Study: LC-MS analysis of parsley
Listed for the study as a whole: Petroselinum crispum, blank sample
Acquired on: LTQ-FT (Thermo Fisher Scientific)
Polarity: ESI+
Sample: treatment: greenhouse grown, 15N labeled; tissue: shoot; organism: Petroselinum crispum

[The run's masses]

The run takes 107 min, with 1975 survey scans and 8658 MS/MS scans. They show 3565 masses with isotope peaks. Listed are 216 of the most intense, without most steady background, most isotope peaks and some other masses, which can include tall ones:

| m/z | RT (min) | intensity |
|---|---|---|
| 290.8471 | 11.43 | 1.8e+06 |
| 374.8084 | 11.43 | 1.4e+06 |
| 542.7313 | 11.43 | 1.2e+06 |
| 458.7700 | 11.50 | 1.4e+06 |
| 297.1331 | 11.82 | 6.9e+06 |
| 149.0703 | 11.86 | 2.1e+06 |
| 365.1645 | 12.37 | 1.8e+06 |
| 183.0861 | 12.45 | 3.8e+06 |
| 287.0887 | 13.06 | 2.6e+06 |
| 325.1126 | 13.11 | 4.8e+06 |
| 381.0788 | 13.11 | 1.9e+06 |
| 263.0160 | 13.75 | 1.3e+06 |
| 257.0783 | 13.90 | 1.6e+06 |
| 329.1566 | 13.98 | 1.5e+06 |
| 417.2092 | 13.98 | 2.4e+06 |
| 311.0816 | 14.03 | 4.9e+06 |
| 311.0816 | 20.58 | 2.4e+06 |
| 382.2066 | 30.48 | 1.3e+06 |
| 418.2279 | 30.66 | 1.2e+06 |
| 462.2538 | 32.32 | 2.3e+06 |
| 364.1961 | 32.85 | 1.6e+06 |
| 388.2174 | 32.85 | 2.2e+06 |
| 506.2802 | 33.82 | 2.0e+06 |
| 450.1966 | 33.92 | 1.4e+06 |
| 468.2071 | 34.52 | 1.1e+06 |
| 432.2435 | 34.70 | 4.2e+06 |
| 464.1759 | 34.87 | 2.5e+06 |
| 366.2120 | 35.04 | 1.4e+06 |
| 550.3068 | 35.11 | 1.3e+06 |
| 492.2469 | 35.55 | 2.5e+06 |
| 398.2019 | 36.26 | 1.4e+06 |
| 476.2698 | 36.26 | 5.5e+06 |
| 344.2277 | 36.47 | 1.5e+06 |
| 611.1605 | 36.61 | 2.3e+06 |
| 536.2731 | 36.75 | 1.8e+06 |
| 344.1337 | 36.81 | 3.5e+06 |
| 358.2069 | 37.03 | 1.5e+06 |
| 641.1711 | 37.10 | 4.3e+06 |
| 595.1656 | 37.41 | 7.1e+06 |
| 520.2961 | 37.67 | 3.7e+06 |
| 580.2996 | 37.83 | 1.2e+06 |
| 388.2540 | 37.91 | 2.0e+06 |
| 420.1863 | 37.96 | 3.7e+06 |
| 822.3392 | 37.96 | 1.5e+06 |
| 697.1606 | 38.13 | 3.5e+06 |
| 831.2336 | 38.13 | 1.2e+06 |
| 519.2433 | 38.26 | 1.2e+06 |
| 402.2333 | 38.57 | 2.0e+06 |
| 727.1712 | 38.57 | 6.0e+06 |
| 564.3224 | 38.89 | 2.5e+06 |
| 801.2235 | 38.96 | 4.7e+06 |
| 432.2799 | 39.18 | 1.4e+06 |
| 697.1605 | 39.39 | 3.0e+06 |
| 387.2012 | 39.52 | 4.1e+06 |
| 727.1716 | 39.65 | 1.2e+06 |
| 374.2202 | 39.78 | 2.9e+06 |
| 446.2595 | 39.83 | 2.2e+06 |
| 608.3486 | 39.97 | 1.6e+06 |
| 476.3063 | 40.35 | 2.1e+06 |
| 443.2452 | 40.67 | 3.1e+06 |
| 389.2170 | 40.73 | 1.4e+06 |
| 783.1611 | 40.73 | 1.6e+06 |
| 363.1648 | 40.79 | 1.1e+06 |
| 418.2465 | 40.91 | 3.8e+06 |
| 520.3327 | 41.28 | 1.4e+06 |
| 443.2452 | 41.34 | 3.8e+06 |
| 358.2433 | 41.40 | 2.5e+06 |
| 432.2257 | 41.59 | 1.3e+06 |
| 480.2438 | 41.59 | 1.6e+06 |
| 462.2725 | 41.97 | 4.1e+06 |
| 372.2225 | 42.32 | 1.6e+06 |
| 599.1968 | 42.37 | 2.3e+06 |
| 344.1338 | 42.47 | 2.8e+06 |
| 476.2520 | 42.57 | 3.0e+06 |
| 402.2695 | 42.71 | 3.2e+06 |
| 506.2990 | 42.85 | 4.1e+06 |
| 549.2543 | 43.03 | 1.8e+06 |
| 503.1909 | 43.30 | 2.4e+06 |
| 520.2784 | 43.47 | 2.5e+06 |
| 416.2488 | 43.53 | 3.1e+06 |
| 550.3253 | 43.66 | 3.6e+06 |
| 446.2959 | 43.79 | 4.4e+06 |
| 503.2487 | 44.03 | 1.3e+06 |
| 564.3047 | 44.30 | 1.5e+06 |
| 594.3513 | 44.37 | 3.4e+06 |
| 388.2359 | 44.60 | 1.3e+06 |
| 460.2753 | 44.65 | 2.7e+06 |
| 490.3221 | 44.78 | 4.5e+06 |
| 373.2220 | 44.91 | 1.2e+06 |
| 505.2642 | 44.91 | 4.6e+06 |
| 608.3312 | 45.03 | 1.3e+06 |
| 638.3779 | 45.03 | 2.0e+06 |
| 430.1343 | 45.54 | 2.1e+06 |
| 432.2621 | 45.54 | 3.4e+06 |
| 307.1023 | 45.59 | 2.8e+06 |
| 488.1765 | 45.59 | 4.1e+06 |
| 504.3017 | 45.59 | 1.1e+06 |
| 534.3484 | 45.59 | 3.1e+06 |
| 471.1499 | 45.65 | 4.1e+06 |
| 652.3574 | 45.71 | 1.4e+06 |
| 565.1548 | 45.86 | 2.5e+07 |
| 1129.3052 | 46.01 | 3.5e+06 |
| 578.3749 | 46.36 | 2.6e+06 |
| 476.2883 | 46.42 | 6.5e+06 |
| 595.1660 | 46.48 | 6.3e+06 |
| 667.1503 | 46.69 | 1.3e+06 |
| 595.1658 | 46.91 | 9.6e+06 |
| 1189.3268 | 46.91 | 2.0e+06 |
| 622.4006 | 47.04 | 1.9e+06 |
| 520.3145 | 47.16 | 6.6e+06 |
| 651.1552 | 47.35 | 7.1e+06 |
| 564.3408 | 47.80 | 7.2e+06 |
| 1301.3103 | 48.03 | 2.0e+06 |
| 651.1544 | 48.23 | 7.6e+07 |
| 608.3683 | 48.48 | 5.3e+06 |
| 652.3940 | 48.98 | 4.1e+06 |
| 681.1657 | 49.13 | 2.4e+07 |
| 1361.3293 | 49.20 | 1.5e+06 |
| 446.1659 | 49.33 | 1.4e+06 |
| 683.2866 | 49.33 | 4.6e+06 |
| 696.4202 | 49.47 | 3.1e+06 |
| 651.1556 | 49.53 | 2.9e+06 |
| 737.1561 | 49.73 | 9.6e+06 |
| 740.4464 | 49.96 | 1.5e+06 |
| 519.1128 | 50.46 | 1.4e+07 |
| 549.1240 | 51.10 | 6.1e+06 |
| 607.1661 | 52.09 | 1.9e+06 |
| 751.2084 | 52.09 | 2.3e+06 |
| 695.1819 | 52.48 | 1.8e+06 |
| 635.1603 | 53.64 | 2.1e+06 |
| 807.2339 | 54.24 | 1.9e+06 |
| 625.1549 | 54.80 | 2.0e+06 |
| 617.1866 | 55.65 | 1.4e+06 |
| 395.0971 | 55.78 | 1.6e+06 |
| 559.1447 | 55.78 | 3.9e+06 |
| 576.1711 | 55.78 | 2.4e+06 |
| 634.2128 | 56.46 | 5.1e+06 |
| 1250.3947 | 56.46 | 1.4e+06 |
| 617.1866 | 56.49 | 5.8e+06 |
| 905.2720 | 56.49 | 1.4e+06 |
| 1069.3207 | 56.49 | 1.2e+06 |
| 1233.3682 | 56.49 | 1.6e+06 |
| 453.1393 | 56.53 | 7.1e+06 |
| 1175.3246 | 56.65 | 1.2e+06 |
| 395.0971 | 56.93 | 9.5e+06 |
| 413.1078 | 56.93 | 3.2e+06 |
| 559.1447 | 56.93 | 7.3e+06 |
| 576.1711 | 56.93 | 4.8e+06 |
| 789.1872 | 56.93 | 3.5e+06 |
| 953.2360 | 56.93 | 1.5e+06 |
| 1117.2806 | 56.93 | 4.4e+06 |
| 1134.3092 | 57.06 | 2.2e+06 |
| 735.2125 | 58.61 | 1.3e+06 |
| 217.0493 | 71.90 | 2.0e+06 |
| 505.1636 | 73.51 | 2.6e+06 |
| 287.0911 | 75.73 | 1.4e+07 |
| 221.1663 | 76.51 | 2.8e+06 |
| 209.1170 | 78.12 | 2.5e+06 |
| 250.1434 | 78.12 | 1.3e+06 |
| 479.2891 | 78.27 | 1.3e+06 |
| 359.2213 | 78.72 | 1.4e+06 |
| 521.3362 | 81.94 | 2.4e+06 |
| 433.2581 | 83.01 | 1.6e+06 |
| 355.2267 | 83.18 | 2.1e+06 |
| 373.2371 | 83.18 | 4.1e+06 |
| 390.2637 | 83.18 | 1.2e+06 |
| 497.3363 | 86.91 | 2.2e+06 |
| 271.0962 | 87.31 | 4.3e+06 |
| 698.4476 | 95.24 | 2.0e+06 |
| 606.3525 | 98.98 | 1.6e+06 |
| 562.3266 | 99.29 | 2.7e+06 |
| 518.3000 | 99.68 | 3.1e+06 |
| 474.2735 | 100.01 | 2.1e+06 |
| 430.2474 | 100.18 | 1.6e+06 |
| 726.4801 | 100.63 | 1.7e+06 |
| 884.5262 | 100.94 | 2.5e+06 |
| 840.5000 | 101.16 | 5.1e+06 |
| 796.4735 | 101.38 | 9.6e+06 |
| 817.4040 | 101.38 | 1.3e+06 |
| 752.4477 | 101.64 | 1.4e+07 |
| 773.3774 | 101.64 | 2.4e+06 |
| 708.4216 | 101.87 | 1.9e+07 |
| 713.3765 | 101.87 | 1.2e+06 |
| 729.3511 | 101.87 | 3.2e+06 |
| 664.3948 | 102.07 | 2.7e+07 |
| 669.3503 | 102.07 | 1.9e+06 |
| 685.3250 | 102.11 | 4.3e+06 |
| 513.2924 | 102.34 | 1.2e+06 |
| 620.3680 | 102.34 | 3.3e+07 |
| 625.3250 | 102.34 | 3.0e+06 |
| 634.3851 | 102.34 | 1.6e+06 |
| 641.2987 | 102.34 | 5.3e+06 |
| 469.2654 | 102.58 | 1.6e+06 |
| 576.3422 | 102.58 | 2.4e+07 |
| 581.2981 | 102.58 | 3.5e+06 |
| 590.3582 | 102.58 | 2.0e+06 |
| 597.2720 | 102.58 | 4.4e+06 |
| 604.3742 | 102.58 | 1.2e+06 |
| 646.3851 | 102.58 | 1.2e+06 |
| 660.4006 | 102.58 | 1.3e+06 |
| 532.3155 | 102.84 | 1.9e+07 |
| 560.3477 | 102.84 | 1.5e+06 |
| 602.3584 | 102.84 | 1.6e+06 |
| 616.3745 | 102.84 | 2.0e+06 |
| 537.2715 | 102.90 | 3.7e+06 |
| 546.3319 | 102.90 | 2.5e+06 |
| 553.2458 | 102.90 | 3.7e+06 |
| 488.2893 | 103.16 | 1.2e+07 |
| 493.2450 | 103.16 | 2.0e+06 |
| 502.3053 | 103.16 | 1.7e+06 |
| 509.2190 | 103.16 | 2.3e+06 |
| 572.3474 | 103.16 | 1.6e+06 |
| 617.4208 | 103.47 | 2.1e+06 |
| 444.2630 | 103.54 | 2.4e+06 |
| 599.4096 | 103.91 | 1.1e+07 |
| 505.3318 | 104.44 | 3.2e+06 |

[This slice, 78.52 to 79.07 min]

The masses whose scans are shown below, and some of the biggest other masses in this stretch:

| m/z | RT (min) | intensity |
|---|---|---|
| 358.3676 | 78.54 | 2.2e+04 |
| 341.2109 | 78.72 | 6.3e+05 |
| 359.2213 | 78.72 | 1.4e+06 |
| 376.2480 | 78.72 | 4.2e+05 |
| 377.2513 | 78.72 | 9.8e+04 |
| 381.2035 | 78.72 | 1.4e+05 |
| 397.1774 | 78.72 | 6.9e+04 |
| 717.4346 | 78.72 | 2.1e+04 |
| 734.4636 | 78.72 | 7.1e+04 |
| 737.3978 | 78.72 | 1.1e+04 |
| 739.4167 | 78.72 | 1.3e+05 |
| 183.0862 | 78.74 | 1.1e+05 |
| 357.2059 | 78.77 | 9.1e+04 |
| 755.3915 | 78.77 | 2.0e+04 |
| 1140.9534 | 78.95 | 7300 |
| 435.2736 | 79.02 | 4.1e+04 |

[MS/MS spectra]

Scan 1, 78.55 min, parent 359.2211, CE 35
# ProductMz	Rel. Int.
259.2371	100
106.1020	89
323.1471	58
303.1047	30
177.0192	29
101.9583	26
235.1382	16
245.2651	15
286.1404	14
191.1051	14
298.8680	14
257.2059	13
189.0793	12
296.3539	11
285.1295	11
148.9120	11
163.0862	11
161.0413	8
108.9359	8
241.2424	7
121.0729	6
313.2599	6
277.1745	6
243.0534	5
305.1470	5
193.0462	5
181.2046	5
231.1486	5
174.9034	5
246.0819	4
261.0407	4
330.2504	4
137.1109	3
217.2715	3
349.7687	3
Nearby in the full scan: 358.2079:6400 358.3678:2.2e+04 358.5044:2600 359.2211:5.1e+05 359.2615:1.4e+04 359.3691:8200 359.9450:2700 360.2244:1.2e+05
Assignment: Tentative composition C22H31O4+. Much of the strong signal is not assigned to this ion.

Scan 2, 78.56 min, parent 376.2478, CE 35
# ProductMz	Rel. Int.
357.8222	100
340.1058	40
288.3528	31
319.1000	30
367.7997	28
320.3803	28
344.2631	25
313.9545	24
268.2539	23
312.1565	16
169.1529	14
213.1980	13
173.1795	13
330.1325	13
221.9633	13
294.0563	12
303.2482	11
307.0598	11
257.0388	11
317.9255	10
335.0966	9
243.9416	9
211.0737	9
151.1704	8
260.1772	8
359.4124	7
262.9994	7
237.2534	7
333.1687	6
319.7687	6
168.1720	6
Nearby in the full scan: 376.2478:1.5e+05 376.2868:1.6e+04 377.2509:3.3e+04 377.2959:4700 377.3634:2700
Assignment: Elutes with scan 1, and together they fit one molecule, C22H30O4, as [M+H]+ there and [M+NH4]+ here. That would make the ion C22H34NO4+.

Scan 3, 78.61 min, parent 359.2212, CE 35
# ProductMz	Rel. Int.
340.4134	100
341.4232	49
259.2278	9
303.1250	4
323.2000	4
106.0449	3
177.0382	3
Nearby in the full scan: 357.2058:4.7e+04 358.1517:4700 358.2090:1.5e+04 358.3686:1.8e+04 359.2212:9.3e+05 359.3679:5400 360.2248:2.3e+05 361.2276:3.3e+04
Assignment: Tentative composition C22H31O4+. Another ion of the same compound would help confirm this. Much of the strong signal is not assigned to this ion.

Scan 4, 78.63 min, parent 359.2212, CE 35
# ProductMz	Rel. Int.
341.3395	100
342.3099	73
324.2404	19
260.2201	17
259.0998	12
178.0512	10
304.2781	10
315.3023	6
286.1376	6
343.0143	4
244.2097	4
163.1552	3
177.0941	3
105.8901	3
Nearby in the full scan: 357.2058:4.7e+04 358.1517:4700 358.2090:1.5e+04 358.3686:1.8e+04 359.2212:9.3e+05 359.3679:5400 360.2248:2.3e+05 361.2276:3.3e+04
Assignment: Tentative composition C22H31O4+. Another ion of the same compound would help confirm this. Much of the strong signal is not assigned to this ion.

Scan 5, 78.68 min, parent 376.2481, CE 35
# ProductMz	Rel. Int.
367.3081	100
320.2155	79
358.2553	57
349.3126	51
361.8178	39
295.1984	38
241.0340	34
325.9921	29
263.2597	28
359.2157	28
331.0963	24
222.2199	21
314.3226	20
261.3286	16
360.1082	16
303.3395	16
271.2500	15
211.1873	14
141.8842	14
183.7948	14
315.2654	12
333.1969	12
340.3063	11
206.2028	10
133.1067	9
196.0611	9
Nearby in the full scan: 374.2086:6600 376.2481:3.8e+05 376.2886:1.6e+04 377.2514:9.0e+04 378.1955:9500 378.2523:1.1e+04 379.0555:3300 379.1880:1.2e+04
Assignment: Appears at about the same time as scan 1, and the two masses fit one molecule, C22H30O4, as [M+H]+ there and [M+NH4]+ here. That would make the ion C22H34NO4+.

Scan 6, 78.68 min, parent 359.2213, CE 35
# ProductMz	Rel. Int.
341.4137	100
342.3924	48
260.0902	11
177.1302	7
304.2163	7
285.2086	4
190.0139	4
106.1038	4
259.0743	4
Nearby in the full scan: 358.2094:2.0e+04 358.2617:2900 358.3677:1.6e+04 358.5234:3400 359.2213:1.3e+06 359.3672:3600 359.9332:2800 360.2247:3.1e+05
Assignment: Tentative composition C22H31O4+. Much of the strong signal is not assigned to this ion.

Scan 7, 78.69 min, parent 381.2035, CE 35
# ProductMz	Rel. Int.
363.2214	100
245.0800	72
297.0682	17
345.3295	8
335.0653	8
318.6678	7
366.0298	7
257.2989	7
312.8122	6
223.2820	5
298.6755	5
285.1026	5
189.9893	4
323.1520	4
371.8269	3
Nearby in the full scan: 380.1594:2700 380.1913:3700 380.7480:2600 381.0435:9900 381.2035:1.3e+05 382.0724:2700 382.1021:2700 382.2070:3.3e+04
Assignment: Comes out with scan 1, and together they fit one molecule, C22H30O4, as [M+H]+ there and [M+Na]+ here. The ion is then C22H30NaO4+.

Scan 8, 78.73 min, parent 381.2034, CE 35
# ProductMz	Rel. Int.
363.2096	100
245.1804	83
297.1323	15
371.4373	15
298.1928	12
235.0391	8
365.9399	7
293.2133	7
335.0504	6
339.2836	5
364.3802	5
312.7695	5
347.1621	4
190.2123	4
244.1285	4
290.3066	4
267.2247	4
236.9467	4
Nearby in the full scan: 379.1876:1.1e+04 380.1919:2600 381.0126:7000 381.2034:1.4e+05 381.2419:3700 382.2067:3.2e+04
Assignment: Elutes with scan 1, and together they fit one molecule, C22H30O4, as [M+H]+ there and [M+Na]+ here. That would make the ion C22H30NaO4+.

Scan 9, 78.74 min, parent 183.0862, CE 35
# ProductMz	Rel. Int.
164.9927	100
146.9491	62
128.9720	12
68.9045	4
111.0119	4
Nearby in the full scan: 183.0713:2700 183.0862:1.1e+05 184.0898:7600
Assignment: Tentative composition C6H15O6+. Much of the strong signal is not assigned to this ion.

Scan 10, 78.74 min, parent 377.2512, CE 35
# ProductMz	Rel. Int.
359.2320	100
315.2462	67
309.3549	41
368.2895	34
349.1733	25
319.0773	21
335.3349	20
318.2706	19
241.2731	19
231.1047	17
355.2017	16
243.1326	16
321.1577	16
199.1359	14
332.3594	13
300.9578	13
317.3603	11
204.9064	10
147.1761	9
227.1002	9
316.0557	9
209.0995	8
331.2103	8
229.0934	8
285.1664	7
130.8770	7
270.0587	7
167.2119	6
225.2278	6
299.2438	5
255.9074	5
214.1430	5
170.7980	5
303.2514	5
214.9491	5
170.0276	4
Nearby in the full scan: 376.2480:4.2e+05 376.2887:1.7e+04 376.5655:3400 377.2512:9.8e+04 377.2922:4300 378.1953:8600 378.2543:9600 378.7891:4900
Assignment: Tentative composition C22H34NO4+. The selected precursor is its M+1 isotope peak.

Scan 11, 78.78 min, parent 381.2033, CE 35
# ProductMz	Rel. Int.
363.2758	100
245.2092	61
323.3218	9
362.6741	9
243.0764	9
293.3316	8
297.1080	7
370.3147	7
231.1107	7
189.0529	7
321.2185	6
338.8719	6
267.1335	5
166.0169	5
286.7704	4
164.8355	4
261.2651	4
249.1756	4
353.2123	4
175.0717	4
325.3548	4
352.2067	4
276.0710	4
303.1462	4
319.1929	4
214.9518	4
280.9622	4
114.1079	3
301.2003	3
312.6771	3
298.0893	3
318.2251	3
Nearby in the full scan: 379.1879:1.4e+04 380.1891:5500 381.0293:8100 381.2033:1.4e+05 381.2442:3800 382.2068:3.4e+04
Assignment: This mass peaks at the same time as that of scan 1, and together they fit one molecule, C22H30O4, as [M+H]+ there and [M+Na]+ here. That would make the ion C22H30NaO4+.

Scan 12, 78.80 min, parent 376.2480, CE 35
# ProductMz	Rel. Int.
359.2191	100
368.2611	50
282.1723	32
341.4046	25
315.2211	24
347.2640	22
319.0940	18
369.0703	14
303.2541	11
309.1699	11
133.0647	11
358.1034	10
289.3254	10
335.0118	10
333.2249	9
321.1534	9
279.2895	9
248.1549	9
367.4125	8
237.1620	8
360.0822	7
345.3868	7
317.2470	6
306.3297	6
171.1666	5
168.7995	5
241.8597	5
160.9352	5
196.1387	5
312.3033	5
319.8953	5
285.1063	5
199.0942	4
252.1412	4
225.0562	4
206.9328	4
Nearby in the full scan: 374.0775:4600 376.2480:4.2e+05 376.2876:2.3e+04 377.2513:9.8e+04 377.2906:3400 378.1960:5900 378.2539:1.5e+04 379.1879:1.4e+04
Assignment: This mass peaks at the same time as that of scan 1, and the two masses fit one molecule, C22H30O4, as [M+H]+ there and [M+NH4]+ here. So this ion is probably C22H34NO4+.

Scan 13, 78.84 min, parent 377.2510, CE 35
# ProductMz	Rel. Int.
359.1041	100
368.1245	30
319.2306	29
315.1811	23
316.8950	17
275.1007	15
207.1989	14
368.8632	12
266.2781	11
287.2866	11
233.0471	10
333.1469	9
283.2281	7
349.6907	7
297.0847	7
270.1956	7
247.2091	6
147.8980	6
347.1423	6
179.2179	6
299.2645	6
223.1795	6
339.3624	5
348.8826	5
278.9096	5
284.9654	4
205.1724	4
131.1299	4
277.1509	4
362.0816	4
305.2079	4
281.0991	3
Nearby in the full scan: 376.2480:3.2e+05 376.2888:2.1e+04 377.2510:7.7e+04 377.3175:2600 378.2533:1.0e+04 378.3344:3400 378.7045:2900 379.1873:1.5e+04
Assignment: Tentative composition C22H34NO4+. The selected precursor is its M+1 isotope peak.

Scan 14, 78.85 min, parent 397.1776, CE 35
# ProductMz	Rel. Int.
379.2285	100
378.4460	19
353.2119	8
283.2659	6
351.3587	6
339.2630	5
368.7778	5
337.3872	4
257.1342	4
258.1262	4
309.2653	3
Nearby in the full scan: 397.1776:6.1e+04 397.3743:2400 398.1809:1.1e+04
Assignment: This mass peaks at the same time as that of scan 1, and the two masses fit one molecule, C22H30O4, as [M+H]+ there and [M+K]+ here. That would make the ion C22H30KO4+.

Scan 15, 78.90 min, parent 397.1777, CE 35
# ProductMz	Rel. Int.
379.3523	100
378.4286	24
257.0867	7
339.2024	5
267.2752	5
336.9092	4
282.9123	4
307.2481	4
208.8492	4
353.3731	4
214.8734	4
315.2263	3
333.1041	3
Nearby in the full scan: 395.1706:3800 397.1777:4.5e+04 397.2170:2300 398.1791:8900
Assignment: This mass peaks at the same time as that of scan 1, and together they fit one molecule, C22H30O4, as [M+H]+ there and [M+K]+ here. So this ion is probably C22H30KO4+.

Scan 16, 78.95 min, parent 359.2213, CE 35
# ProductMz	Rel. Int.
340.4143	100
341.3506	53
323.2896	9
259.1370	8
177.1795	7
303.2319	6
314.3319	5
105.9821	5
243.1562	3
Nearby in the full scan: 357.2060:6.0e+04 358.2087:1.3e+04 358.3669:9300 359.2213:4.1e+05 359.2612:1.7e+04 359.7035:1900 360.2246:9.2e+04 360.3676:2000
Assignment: Tentative composition C22H31O4+. Much of the strong signal is not assigned to this ion.

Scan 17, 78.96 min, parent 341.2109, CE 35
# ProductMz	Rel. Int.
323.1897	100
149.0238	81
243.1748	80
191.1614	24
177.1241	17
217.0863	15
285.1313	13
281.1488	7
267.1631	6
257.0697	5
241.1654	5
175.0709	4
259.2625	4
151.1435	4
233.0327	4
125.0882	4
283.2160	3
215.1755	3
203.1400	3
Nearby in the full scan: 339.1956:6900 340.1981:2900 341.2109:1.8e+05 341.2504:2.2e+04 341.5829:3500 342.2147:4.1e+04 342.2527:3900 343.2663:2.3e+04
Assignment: Peaks explained: 243.1748 C17H23O+, 217.0863 C13H13O3+, 149.0238 C8H5O3+. Tentative composition C22H29O3+. (p = 0.64)

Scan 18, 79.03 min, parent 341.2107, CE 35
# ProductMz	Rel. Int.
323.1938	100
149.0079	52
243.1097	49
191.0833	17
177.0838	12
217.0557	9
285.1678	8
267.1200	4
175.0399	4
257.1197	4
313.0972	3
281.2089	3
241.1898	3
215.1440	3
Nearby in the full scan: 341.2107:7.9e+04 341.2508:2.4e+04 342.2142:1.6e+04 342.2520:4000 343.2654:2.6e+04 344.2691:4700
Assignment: Tentative composition C22H29O3+. Much of the strong signal is not assigned to this ion.

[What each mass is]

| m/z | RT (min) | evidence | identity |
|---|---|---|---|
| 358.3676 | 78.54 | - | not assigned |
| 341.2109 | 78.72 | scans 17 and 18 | tentatively C22H29O3+ |
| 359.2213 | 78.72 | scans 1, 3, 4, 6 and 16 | tentatively C22H31O4+ (the spectrum may be mixed), which with 381.2035, 376.2480, 397.1774, 717.4346, 739.4167, 734.4636 and 755.3915 fits [M+H]+ of C22H30O4 |
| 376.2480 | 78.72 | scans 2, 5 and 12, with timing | probably [M+NH4]+ of the molecule that gives 359.2213 (tentatively C22H30O4) |
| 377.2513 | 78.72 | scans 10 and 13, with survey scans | probably an isotope peak of 376.2480 |
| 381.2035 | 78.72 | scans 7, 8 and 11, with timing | probably [M+Na]+ of the molecule that gives 359.2213 (tentatively C22H30O4) |
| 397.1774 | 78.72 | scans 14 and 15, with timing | probably [M+K]+ of the molecule that gives 359.2213 (tentatively C22H30O4) |
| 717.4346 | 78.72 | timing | probably [2M+H]+ of the molecule that gives 359.2213 (tentatively C22H30O4) |
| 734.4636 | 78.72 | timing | probably [2M+NH4]+ of the molecule that gives 359.2213 (tentatively C22H30O4) |
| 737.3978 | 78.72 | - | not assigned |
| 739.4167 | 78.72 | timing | probably [2M+Na]+ of the molecule that gives 359.2213 (tentatively C22H30O4) |
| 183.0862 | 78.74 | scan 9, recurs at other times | tentatively C6H15O6+ (the spectrum may be mixed) (perhaps background, or a peak's tail) |
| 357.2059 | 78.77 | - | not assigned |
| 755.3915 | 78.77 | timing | probably [2M+K]+ of the molecule that gives 359.2213 (tentatively C22H30O4) |
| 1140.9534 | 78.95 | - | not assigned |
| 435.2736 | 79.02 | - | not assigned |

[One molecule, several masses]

- At 78.72 min, 8 masses probably come from one molecule, C22H30O4: 359.2213 [M+H]+, 381.2035 [M+Na]+, 376.2480 [M+NH4]+, 397.1774 [M+K]+, 717.4346 [2M+H]+, 739.4167 [2M+Na]+, 734.4636 [2M+NH4]+ and 755.3915 [2M+K]+.